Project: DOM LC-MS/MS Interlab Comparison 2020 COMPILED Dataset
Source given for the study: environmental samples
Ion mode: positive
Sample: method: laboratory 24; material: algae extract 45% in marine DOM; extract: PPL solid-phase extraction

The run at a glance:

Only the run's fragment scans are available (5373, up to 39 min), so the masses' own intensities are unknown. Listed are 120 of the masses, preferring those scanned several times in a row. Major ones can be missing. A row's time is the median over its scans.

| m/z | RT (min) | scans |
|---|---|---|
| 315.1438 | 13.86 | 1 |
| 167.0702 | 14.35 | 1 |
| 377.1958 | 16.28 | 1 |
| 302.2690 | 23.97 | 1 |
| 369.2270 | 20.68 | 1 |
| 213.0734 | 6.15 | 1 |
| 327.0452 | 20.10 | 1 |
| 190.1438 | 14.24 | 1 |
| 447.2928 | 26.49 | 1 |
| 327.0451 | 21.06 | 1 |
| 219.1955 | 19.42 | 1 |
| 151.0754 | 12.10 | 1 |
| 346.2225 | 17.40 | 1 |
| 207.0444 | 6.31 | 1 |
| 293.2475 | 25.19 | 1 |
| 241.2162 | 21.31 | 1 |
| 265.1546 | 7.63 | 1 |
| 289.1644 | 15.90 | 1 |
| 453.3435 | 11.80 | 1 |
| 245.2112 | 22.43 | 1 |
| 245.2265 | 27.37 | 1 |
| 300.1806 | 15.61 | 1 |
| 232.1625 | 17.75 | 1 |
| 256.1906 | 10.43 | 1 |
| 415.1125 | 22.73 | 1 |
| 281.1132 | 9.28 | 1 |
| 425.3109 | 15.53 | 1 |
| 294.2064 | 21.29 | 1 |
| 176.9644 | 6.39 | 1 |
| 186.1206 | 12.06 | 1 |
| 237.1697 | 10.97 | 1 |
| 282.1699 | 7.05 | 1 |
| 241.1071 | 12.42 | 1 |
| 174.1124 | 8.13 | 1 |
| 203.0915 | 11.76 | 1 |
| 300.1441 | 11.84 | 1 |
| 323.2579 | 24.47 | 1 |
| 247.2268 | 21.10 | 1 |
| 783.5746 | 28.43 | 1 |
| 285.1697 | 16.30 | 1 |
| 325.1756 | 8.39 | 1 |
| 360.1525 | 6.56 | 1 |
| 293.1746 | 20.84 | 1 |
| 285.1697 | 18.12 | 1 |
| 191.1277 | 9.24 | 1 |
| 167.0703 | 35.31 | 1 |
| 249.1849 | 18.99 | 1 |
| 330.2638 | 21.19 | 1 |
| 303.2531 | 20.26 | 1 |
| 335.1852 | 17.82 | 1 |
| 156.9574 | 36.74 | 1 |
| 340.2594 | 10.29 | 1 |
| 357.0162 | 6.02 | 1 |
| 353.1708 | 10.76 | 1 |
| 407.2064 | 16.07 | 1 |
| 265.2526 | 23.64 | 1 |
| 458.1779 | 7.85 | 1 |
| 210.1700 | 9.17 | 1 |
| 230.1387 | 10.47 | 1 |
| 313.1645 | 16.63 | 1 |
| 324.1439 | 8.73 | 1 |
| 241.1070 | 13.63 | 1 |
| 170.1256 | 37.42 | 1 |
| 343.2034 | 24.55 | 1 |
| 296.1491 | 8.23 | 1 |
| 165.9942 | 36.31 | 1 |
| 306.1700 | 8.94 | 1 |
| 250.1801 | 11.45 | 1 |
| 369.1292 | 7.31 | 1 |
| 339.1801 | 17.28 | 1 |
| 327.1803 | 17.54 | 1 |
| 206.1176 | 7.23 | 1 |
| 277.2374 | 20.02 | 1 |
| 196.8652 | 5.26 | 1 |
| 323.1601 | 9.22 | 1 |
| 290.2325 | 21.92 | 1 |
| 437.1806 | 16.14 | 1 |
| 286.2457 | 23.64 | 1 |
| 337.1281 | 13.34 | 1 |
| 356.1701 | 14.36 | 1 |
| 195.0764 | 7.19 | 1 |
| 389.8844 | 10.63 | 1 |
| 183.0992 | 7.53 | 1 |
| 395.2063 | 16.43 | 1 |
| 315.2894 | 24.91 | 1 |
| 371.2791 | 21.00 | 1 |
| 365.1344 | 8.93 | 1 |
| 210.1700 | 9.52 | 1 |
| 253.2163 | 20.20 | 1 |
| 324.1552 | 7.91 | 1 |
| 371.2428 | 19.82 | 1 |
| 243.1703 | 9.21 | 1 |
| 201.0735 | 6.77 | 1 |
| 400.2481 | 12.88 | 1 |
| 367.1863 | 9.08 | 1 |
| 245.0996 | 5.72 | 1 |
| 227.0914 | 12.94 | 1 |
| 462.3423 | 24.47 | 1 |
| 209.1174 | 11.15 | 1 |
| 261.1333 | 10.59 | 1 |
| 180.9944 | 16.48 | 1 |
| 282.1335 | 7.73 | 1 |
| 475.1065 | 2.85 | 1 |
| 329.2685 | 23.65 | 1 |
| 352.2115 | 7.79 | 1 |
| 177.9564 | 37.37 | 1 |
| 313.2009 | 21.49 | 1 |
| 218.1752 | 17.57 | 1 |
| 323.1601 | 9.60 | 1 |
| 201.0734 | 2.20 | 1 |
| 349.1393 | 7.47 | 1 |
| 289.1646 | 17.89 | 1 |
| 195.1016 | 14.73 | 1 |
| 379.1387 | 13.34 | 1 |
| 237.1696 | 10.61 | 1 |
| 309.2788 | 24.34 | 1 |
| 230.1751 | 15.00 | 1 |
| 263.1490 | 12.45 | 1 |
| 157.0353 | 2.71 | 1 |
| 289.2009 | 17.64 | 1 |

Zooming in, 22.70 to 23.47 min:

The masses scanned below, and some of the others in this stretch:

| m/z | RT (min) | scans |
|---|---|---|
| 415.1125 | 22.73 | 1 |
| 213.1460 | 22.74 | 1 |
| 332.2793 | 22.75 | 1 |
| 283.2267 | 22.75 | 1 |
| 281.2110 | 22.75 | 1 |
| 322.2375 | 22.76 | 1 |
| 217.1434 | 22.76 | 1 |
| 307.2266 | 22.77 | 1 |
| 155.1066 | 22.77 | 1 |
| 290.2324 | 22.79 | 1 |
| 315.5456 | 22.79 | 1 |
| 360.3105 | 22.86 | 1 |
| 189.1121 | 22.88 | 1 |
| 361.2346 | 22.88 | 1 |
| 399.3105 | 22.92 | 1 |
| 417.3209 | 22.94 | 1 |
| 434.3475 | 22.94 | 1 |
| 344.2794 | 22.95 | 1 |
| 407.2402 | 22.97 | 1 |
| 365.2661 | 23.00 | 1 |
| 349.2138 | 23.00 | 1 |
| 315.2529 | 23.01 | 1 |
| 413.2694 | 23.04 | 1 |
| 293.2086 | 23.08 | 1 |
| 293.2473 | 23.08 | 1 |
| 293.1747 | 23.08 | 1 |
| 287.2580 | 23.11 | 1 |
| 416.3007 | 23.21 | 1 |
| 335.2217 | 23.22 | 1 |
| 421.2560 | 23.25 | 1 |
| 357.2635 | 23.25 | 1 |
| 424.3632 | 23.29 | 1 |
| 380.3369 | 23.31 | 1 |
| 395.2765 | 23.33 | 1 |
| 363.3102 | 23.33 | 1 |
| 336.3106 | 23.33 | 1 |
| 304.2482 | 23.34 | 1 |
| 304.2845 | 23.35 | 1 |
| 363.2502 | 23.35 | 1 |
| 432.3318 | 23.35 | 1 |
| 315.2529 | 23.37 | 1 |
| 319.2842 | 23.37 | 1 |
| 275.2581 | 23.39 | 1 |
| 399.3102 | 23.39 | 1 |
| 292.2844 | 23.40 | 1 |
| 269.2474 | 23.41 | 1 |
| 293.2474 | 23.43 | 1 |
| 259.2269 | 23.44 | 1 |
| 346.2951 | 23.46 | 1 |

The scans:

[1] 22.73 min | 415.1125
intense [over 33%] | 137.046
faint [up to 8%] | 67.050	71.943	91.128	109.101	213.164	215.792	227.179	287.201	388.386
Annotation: Fragments with one fitting formula: 137.046 C5H5N4O+, 109.101 C8H13+. Formula: undetermined. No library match.

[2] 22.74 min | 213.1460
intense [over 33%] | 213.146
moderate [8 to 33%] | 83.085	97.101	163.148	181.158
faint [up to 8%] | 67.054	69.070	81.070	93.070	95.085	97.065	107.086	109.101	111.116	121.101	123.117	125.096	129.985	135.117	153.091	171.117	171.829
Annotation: Ion formula probably C10H22NaO3+.
Peak assignments: 213.146 precursor; 135.117 C10H15+; 125.096 C8H13O+; 123.117 C9H15+; 121.101 C9H13+; 111.116 C8H15+; 109.101 C8H13+; 107.086 C8H11+; 97.101 C7H13+; 97.065 C6H9O+; 95.085 C7H11+; 93.070 C7H9+; 83.085 C6H11+; 81.070 C6H9+; 69.070 C5H9+; 67.054 C5H7+

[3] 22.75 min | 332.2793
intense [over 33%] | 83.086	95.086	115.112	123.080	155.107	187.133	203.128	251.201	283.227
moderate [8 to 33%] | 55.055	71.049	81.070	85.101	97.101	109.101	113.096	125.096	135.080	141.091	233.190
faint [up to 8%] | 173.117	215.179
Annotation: Likely formula C18H34O4 ([M+NH4]+, ion C18H38NO4+).
Peak assignments: 283.227 C17H31O3+; 251.201 C16H27O2+; 233.190 C16H25O+; 215.179 C16H23+; 203.128 C10H19O4+; 187.133 C10H19O3+; 173.117 C9H17O3+; 155.107 C9H15O2+; 141.091 C8H13O2+; 135.080 C9H11O+; 125.096 C8H13O+; 123.080 C8H11O+; 115.112 C7H15O+; 113.096 C7H13O+; 109.101 C8H13+; 97.101 C7H13+; 95.086 C7H11+; 85.101 C6H13+; 83.086 C6H11+; 81.070 C6H9+; 71.049 C4H7O+; 55.055 C4H7+

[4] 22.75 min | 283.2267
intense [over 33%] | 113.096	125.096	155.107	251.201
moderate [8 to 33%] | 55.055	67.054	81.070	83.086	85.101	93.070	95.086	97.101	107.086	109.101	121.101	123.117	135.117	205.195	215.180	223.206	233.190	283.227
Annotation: Ion formula C17H31O3+; adduct and structure open. Class: Fatty Acyls.
Peak assignments: 283.227 precursor; 251.201 C16H27O2+ (CH4O lost); 233.190 C16H25O+; 223.206 C15H27O+ (C2H4O2 lost); 215.180 C16H23+; 205.195 C15H25+ (C2H6O3 lost); 155.107 C9H15O2+; 135.117 C10H15+; 125.096 C8H13O+; 123.117 C9H15+; 121.101 C9H13+; 113.096 C7H13O+; 109.101 C8H13+; 107.086 C8H11+; 97.101 C7H13+; 95.086 C7H11+; 93.070 C7H9+; 85.101 C6H13+; 83.086 C6H11+; 81.070 C6H9+; 67.054 C5H7+; 55.055 C4H7+

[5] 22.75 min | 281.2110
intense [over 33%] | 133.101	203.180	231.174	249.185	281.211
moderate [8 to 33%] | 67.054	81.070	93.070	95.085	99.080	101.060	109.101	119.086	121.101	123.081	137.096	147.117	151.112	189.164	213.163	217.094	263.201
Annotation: Ion formula C17H29O3+; adduct and structure open.
Peak assignments: 281.211 precursor; 263.201 C17H27O2+ (H2O lost); 249.185 C16H25O2+ (CH4O lost); 231.174 C16H23O+; 213.163 C16H21+; 203.180 C15H23+ (C2H6O3 lost); 189.164 C14H21+ (C3H8O3 lost); 151.112 C10H15O+; 147.117 C11H15+; 137.096 C9H13O+; 133.101 C10H13+; 123.081 C8H11O+; 121.101 C9H13+; 119.086 C9H11+; 109.101 C8H13+; 101.060 C5H9O2+; 99.080 C6H11O+; 95.085 C7H11+; 93.070 C7H9+; 81.070 C6H9+; 67.054 C5H7+

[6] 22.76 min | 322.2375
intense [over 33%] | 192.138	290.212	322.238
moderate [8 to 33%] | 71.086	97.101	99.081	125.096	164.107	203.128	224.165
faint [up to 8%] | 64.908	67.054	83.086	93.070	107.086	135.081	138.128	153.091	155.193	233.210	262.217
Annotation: Likely formula C19H31NO3 ([M+H]+, ion C19H32NO3+). Class: Organooxygen compounds.
Peak assignments: 322.238 precursor; 290.212 C18H28NO2+ (CH4O lost); 262.217 C17H28NO+ (C2H4O2 lost); 224.165 C13H22NO2+ (C6H10O lost); 192.138 C12H18NO+; 164.107 C10H14NO+; 153.091 C9H13O2+; 138.128 C9H16N+; 135.081 C9H11O+; 125.096 C8H13O+; 107.086 C8H11+; 99.081 C6H11O+; 97.101 C7H13+; 93.070 C7H9+; 83.086 C6H11+; 71.086 C5H11+; 67.054 C5H7+

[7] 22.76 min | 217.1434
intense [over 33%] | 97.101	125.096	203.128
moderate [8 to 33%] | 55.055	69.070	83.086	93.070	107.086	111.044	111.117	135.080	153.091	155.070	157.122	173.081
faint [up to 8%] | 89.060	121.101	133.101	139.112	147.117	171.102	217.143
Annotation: [M+H]+ of C11H20O4; a weak lead is Dimethyl azelate, COC(=O)CCCCCCCC(=O)OC or something close to it. Class: Fatty Acyls.
Structure candidates for C11H20O4 [M+H]+, most likely first: Dimethyl azelate, COC(=O)CCCCCCCC(=O)OC (0.40); 10-Methoxy-10-oxodecanoic acid, COC(=O)CCCCCCCCC(=O)O (0.04); not listed (0.56)
Peak assignments: 217.143 precursor; 203.128 C10H19O4+ (CH2 lost); 173.081 C8H13O4+ (C3H8 lost); 171.102 C9H15O3+ (C2H6O lost); 157.122 C9H17O2+ (C2H4O2 lost); 155.070 C8H11O3+; 153.091 C9H13O2+; 139.112 C9H15O+ (C2H6O3 lost); 135.080 C9H11O+; 133.101 C10H13+; 125.096 C8H13O+ (C3H8O3 lost); 121.101 C9H13+; 111.117 C8H15+; 111.044 C6H7O2+; 107.086 C8H11+; 97.101 C7H13+; 93.070 C7H9+; 89.060 C4H9O2+; 83.086 C6H11+; 69.070 C5H9+; 55.055 C4H7+

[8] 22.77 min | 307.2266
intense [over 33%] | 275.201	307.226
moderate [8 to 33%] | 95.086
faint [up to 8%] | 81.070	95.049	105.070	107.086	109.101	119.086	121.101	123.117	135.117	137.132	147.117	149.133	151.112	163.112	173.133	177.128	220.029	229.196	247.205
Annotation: Likely formula C19H30O3 ([M+H]+, ion C19H31O3+).
Peak assignments: 307.226 precursor; 275.201 C18H27O2+ (CH4O lost); 247.205 C17H27O+ (C2H4O2 lost); 229.196 C17H25+ (C2H6O3 lost); 177.128 C12H17O+; 173.133 C13H17+; 163.112 C11H15O+; 151.112 C10H15O+; 149.133 C11H17+; 147.117 C11H15+; 137.132 C10H17+; 135.117 C10H15+; 123.117 C9H15+; 121.101 C9H13+; 119.086 C9H11+; 109.101 C8H13+; 107.086 C8H11+; 105.070 C8H9+; 95.086 C7H11+; 95.049 C6H7O+; 81.070 C6H9+

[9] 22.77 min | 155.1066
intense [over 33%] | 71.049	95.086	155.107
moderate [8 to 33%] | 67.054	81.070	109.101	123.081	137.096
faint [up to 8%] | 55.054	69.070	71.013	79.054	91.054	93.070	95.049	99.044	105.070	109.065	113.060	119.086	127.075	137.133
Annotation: Ion formula C9H15O2+; adduct and structure open.
Peak assignments: 155.107 precursor; 137.096 C9H13O+ (H2O lost); 123.081 C8H11O+ (CH4O lost); 119.086 C9H11+ (2 H2O lost); 113.060 C6H9O2+ (C3H6 lost); 109.101 C8H13+ (CH2O2 lost); 95.086 C7H11+ (C2H4O2 lost); 93.070 C7H9+ (C2H6O2 lost); 81.070 C6H9+ (C3H6O2 lost); 79.054 C6H7+ (C3H8O2 lost); 71.049 C4H7O+ (C5H8O lost); 67.054 C5H7+ (C4H8O2 lost)

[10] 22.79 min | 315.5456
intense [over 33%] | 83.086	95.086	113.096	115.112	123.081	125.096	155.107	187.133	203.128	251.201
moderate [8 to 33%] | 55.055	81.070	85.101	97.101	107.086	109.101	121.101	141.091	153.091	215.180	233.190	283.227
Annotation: Fragments with one fitting formula: 115.112 C7H15O+, 113.096 C7H13O+, 109.101 C8H13+, 107.086 C8H11+, 97.101 C7H13+, 95.086 C7H11+, 85.101 C6H13+, 83.086 C6H11+, 81.070 C6H9+, 55.055 C4H7+. Formula: undetermined. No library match.

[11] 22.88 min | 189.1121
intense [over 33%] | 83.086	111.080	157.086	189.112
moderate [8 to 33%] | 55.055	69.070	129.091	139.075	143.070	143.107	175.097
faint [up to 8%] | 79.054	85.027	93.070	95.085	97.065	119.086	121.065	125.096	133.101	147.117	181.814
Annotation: [M+H]+ of C9H16O4; a weak lead is Suberic acid monomethyl ester, COC(=O)CCCCCCC(=O)O or something close to it.
Structure candidates for C9H16O4 [M+H]+, most likely first: Suberic acid monomethyl ester, COC(=O)CCCCCCC(=O)O (0.35); Azelaic acid, O=C(O)CCCCCCCC(=O)O (0.10); not listed (0.55)
Peak assignments: 189.112 precursor; 175.097 C8H15O4+ (CH2 lost); 157.086 C8H13O3+ (CH4O lost); 143.107 C8H15O2+ (CH2O2 lost); 143.070 C7H11O3+ (C2H6O lost); 139.075 C8H11O2+; 129.091 C7H13O2+ (C2H4O2 lost); 125.096 C8H13O+ (CH2O2 + H2O lost); 111.080 C7H11O+ (C2H6O3 lost); 97.065 C6H9O+ (C3H8O3 lost); 93.070 C7H9+; 83.086 C6H11+; 69.070 C5H9+; 55.055 C4H7+

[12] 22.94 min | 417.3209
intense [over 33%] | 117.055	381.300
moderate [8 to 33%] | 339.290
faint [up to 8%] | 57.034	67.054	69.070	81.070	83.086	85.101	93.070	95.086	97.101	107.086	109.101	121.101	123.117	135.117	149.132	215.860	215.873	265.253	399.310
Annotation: Ion formula probably C23H45O6+.
Peak assignments: 381.300 C23H41O4+ (2 H2O lost); 339.290 C21H39O3+ (C2H6O3 lost); 265.253 C18H33O+; 135.117 C10H15+; 121.101 C9H13+; 117.055 C5H9O3+; 109.101 C8H13+; 97.101 C7H13+; 95.086 C7H11+; 83.086 C6H11+; 81.070 C6H9+; 69.070 C5H9+

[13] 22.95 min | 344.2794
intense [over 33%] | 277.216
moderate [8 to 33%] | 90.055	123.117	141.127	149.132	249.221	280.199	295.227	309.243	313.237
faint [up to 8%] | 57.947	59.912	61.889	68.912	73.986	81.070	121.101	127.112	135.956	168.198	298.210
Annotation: Ion formula C19H38NO4+; adduct and structure open.
Peak assignments: 313.237 C18H33O4+ (CH5N lost); 309.243 C19H33O3+ (H2O + NH3 lost); 295.227 C18H31O3+; 277.216 C18H29O2+; 249.221 C17H29O+; 149.132 C11H17+; 141.127 C9H17O+; 127.112 C8H15O+; 123.117 C9H15+; 121.101 C9H13+; 81.070 C6H9+

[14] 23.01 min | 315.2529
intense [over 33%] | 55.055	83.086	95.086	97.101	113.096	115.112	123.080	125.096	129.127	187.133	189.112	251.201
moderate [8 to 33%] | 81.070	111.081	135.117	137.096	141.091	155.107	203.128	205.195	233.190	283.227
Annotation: Likely formula C18H34O4 ([M+H]+, ion C18H35O4+).
Peak assignments: 283.227 C17H31O3+ (CH4O lost); 251.201 C16H27O2+; 233.190 C16H25O+; 205.195 C15H25+; 203.128 C10H19O4+; 189.112 C9H17O4+; 187.133 C10H19O3+; 155.107 C9H15O2+; 141.091 C8H13O2+; 137.096 C9H13O+; 135.117 C10H15+; 129.127 C8H17O+; 125.096 C8H13O+; 123.080 C8H11O+; 115.112 C7H15O+; 113.096 C7H13O+; 111.081 C7H11O+; 97.101 C7H13+; 95.086 C7H11+; 83.086 C6H11+; 81.070 C6H9+; 55.055 C4H7+

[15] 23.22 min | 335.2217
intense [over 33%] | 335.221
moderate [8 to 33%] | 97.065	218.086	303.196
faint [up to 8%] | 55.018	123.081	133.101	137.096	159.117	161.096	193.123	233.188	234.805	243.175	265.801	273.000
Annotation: Ion formula C20H31O4+; adduct and structure open.
Peak assignments: 335.221 precursor; 303.196 C19H27O3+ (CH4O lost); 243.175 C17H23O+ (C3H8O3 lost); 193.123 C12H17O2+; 161.096 C11H13O+; 159.117 C12H15+; 137.096 C9H13O+; 133.101 C10H13+; 123.081 C8H11O+; 97.065 C6H9O+; 55.018 C3H3O+

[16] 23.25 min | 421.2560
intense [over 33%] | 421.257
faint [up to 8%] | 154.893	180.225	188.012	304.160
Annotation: Ion formula C22H38NaO6+; adduct and structure open. This ion alone may not settle the call.

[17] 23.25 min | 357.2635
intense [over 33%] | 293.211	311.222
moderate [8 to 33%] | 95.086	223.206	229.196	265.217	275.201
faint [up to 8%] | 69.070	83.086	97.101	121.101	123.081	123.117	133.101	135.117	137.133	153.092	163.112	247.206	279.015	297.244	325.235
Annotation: Likely formula C20H36O5 ([M+H]+, ion C20H37O5+).
Peak assignments: 311.222 C18H31O4+ (C2H6O lost); 293.211 C18H29O3+; 275.201 C18H27O2+; 265.217 C17H29O2+ (C3H8O3 lost); 247.206 C17H27O+; 229.196 C17H25+; 223.206 C15H27O+; 163.112 C11H15O+; 153.092 C9H13O2+; 137.133 C10H17+; 135.117 C10H15+; 133.101 C10H13+; 123.117 C9H15+; 123.081 C8H11O+; 121.101 C9H13+; 97.101 C7H13+; 95.086 C7H11+; 83.086 C6H11+; 69.070 C5H9+

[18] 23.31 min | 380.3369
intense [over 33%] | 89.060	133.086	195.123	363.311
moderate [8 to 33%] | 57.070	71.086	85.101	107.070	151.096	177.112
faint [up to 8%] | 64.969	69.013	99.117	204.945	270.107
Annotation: [M+NH4]+ of C20H42O5; probably 3,6,9,12-Tetraoxatetracosan-1-ol, CCCCCCCCCCCCOCCOCCOCCOCCO or a near isomer. Class: Organooxygen compounds.
Peak assignments: 363.311 C20H43O5+ (NH3 lost); 195.123 C8H19O5+; 151.096 C6H15O4+; 107.070 C4H11O3+; 99.117 C7H15+; 85.101 C6H13+; 71.086 C5H11+; 57.070 C4H9+

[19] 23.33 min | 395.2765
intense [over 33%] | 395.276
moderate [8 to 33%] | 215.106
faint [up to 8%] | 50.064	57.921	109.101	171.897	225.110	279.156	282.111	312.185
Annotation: Fragments with one fitting formula: 109.101 C8H13+. Formula: undetermined. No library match.

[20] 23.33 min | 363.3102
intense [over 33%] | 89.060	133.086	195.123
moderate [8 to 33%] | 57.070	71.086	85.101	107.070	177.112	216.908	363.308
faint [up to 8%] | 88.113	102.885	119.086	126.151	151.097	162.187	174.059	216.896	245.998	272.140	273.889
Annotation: Comes out with scan 18, and the two masses fit one molecule, C20H42O5, as [M+NH4]+ there and [M+H]+ here. Tentative: 3,6,9,12-Tetraoxatetracosan-1-ol (C20H42O5, [M+H]+), CCCCCCCCCCCCOCCOCCOCCOCCO, or a close isomer. Branching and double-bond position are not determined by this spectrum.
Peak assignments: 363.308 precursor; 195.123 C8H19O5+; 151.097 C6H15O4+; 107.070 C4H11O3+; 85.101 C6H13+; 71.086 C5H11+; 57.070 C4H9+

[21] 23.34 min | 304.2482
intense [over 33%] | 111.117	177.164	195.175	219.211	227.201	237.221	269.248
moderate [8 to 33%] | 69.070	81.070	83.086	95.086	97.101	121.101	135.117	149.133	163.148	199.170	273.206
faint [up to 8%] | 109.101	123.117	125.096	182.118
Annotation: Likely formula C16H30O4 ([M+NH4]+, ion C16H34NO4+).
Peak assignments: 273.206 C15H29O4+ (CH5N lost); 227.201 C14H27O2+ (C2H7NO2 lost); 199.170 C12H23O2+; 195.175 C13H23O+; 177.164 C13H21+; 163.148 C12H19+; 149.133 C11H17+; 135.117 C10H15+; 125.096 C8H13O+; 123.117 C9H15+; 121.101 C9H13+; 111.117 C8H15+; 109.101 C8H13+; 97.101 C7H13+; 95.086 C7H11+; 83.086 C6H11+; 81.070 C6H9+; 69.070 C5H9+

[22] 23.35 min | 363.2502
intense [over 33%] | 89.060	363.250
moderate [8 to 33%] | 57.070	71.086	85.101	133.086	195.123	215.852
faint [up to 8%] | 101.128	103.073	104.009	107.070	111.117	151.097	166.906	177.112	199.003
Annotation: Ion formula probably C20H36NaO4+. This ion alone may not settle the call.
Peak assignments: 363.250 precursor; 151.097 C6H15O4+; 111.117 C8H15+; 107.070 C4H11O3+; 85.101 C6H13+; 71.086 C5H11+; 57.070 C4H9+

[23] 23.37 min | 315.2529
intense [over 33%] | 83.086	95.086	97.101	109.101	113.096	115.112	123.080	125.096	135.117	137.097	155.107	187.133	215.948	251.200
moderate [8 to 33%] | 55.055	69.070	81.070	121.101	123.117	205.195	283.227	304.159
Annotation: Likely formula C18H34O4 ([M+H]+, ion C18H35O4+).
Peak assignments: 283.227 C17H31O3+ (CH4O lost); 251.200 C16H27O2+; 205.195 C15H25+; 187.133 C10H19O3+; 155.107 C9H15O2+; 137.097 C9H13O+; 135.117 C10H15+; 125.096 C8H13O+; 123.117 C9H15+; 123.080 C8H11O+; 121.101 C9H13+; 115.112 C7H15O+; 113.096 C7H13O+; 109.101 C8H13+; 97.101 C7H13+; 95.086 C7H11+; 83.086 C6H11+; 81.070 C6H9+; 69.070 C5H9+; 55.055 C4H7+

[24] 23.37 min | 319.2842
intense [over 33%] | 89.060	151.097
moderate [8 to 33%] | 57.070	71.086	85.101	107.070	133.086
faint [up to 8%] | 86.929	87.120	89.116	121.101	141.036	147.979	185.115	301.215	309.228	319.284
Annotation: C18H38O4, seen as [M+H]+. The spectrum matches Triethylene Glycol Monododecyl Ether, CCCCCCCCCCCCOCCOCCOCCO (MSI level 2). Branching and double-bond position are not determined by this spectrum.
Peak assignments: 319.284 precursor; 151.097 C6H15O4+; 107.070 C4H11O3+; 85.101 C6H13+; 71.086 C5H11+; 57.070 C4H9+

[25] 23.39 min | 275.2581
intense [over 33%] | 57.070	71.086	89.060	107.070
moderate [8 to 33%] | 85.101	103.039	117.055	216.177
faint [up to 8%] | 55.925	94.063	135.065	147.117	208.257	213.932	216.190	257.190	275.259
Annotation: [M+H]+ of C16H34O3; probably 2-(2-dodecoxyethoxy)ethanol, CCCCCCCCCCCCOCCOCCO or a near isomer. Class: Organooxygen compounds.
Peak assignments: 275.259 precursor; 107.070 C4H11O3+; 85.101 C6H13+; 71.086 C5H11+; 57.070 C4H9+

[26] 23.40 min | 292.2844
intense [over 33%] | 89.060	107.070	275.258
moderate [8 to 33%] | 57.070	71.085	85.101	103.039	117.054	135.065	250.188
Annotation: Appears at about the same time as scan 25, and the two masses fit one molecule, C16H34O3, as [M+H]+ there and [M+NH4]+ here. [M+NH4]+ of C16H34O3; a weak lead is 2-(2-dodecoxyethoxy)ethanol, CCCCCCCCCCCCOCCOCCO or something close to it. Class: Organooxygen compounds.
Peak assignments: 275.258 C16H35O3+ (NH3 lost); 107.070 C4H11O3+; 85.101 C6H13+; 71.085 C5H11+; 57.070 C4H9+

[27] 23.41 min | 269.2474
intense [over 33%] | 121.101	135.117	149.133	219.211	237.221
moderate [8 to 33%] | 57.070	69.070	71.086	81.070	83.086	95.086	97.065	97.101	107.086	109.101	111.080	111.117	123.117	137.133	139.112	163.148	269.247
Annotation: Ion formula C17H33O2+; adduct and structure open. Class: Fatty Acyls.
Peak assignments: 269.247 precursor; 237.221 C16H29O+ (CH4O lost); 219.211 C16H27+; 139.112 C9H15O+; 137.133 C10H17+; 135.117 C10H15+; 123.117 C9H15+; 121.101 C9H13+; 111.117 C8H15+; 111.080 C7H11O+; 109.101 C8H13+; 107.086 C8H11+; 97.101 C7H13+; 97.065 C6H9O+; 95.086 C7H11+; 83.086 C6H11+; 81.070 C6H9+; 71.086 C5H11+; 69.070 C5H9+; 57.070 C4H9+

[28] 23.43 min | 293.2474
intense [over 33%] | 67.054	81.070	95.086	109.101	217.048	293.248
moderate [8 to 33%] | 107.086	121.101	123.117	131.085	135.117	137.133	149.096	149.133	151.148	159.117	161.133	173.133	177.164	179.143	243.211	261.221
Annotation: A weak lead: FA 18:3 methyl ester, C19H32O2, [M+H]+.
Peak assignments: 293.248 precursor; 261.221 C18H29O+ (CH4O lost); 243.211 C18H27+; 179.143 C12H19O+; 177.164 C13H21+; 161.133 C12H17+; 159.117 C12H15+; 151.148 C11H19+; 149.133 C11H17+; 149.096 C10H13O+; 137.133 C10H17+; 135.117 C10H15+; 131.085 C10H11+; 123.117 C9H15+; 121.101 C9H13+; 109.101 C8H13+; 107.086 C8H11+; 95.086 C7H11+; 81.070 C6H9+; 67.054 C5H7+

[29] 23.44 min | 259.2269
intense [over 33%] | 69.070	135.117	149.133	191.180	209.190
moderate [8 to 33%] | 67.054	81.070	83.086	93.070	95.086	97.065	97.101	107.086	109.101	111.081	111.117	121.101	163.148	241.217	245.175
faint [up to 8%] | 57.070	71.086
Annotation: Likely formula C15H30O3 ([M+H]+, ion C15H31O3+). Class: Fatty Acyls.
Peak assignments: 241.217 C15H29O2+ (H2O lost); 209.190 C14H25O+; 191.180 C14H23+; 163.148 C12H19+; 135.117 C10H15+; 121.101 C9H13+; 111.117 C8H15+; 111.081 C7H11O+; 109.101 C8H13+; 107.086 C8H11+; 97.101 C7H13+; 97.065 C6H9O+; 95.086 C7H11+; 93.070 C7H9+; 83.086 C6H11+; 81.070 C6H9+; 71.086 C5H11+; 69.070 C5H9+; 67.054 C5H7+; 57.070 C4H9+

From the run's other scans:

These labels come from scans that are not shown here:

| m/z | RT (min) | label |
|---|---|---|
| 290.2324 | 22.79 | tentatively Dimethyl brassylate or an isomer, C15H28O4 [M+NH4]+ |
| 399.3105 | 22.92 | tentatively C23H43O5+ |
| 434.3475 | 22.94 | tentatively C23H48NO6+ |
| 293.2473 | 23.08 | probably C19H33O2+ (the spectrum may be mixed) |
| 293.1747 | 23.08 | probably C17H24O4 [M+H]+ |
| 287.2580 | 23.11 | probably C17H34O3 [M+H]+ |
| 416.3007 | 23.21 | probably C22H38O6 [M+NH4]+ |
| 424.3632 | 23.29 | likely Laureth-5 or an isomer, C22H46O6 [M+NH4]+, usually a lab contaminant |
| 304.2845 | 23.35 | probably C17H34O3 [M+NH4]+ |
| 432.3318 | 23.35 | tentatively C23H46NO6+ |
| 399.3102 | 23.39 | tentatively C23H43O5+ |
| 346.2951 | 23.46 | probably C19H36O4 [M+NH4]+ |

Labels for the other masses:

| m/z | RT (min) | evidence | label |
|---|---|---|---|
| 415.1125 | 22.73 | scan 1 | unassigned |
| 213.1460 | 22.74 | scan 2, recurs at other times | tentatively C10H22NaO3+ (perhaps background, or a peak's tail) |
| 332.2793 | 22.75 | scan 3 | probably C18H34O4 [M+NH4]+ |
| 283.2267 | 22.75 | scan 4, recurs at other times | C17H31O3+ (perhaps background, or a peak's tail) |
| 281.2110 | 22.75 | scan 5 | C17H29O3+ |
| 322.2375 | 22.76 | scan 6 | probably C19H31NO3 [M+H]+ |
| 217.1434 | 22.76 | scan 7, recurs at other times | tentatively Dimethyl azelate or an isomer, C11H20O4 [M+H]+ (perhaps background, or a peak's tail) |
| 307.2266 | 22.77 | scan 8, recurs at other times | probably C19H30O3 [M+H]+ (perhaps background, or a peak's tail) |
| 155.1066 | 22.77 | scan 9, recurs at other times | C9H15O2+ (perhaps background, or a peak's tail) |
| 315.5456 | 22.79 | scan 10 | unassigned |
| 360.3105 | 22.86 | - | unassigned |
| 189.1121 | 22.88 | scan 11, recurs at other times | tentatively Suberic acid monomethyl ester or an isomer, C9H16O4 [M+H]+ (perhaps background, or a peak's tail) |
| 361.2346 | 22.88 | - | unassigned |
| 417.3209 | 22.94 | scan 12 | tentatively C23H45O6+ |
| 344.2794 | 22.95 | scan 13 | C19H38NO4+ |
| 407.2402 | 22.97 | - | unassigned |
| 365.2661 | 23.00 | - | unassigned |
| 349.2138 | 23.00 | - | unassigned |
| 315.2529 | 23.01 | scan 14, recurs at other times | probably C18H34O4 [M+H]+ (perhaps background, or a peak's tail) |
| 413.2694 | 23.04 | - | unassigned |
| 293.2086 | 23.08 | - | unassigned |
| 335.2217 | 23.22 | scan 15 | C20H31O4+ |
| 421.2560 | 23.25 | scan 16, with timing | probably [M+Na]+ of the molecule that gives 416.3007 (C22H38O6) |
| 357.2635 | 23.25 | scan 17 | probably C20H36O5 [M+H]+ |
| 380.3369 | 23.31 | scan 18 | likely 3,6,9,12-Tetraoxatetracosan-1-ol or an isomer, C20H42O5 [M+NH4]+, usually a lab contaminant |
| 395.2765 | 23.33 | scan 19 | unassigned |
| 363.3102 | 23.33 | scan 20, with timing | probably [M+H]+ of the molecule that gives 380.3369 (likely 3,6,9,12-Tetraoxatetracosan-1-ol or an isomer), usually a lab contaminant |
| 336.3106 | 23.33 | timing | probably [M+NH4]+ of the molecule that gives 319.2842 (putatively Triethylene Glycol Monododecyl Ether or an isomer), usually a lab contaminant |
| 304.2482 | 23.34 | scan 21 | probably C16H30O4 [M+NH4]+ |
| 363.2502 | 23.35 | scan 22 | tentatively C20H36NaO4+ |
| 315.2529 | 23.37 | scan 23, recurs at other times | probably C18H34O4 [M+H]+ (perhaps background, or a peak's tail) |
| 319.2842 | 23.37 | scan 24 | putatively Triethylene Glycol Monododecyl Ether or an isomer, C18H38O4 [M+H]+, usually a lab contaminant |
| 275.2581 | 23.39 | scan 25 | likely 2-(2-dodecoxyethoxy)ethanol or an isomer, C16H34O3 [M+H]+, usually a lab contaminant |
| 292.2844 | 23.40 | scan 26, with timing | probably [M+NH4]+ of the molecule that gives 275.2581 (likely 2-(2-dodecoxyethoxy)ethanol or an isomer), usually a lab contaminant |
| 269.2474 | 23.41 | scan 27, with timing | probably [M+H-H2O]+ of the molecule that gives 304.2845 (C17H34O3) |
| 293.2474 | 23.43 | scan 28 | tentatively FA 18:3 methyl ester, C19H32O2 [M+H]+ |
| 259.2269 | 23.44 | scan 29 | probably C15H30O3 [M+H]+ |

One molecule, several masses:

- At 23.21 min, 2 masses probably come from one molecule, C22H38O6: 416.3007 [M+NH4]+ and 421.2560 [M+Na]+.
- At 23.31 min, 2 masses probably come from one molecule, likely 3,6,9,12-Tetraoxatetracosan-1-ol or an isomer (C20H42O5), usually a lab contaminant: 380.3369 [M+NH4]+ and 363.3102 [M+H]+.
- At 23.35 min, 2 masses probably come from one molecule, C17H34O3: 304.2845 [M+NH4]+ and 269.2474 [M+H-H2O]+.
- At 23.37 min, 2 masses probably come from one molecule, putatively Triethylene Glycol Monododecyl Ether or an isomer (C18H38O4), usually a lab contaminant: 319.2842 [M+H]+ and 336.3106 [M+NH4]+.
- At 23.39 min, 2 masses probably come from one molecule, likely 2-(2-dodecoxyethoxy)ethanol or an isomer (C16H34O3), usually a lab contaminant: 275.2581 [M+H]+ and 292.2844 [M+NH4]+.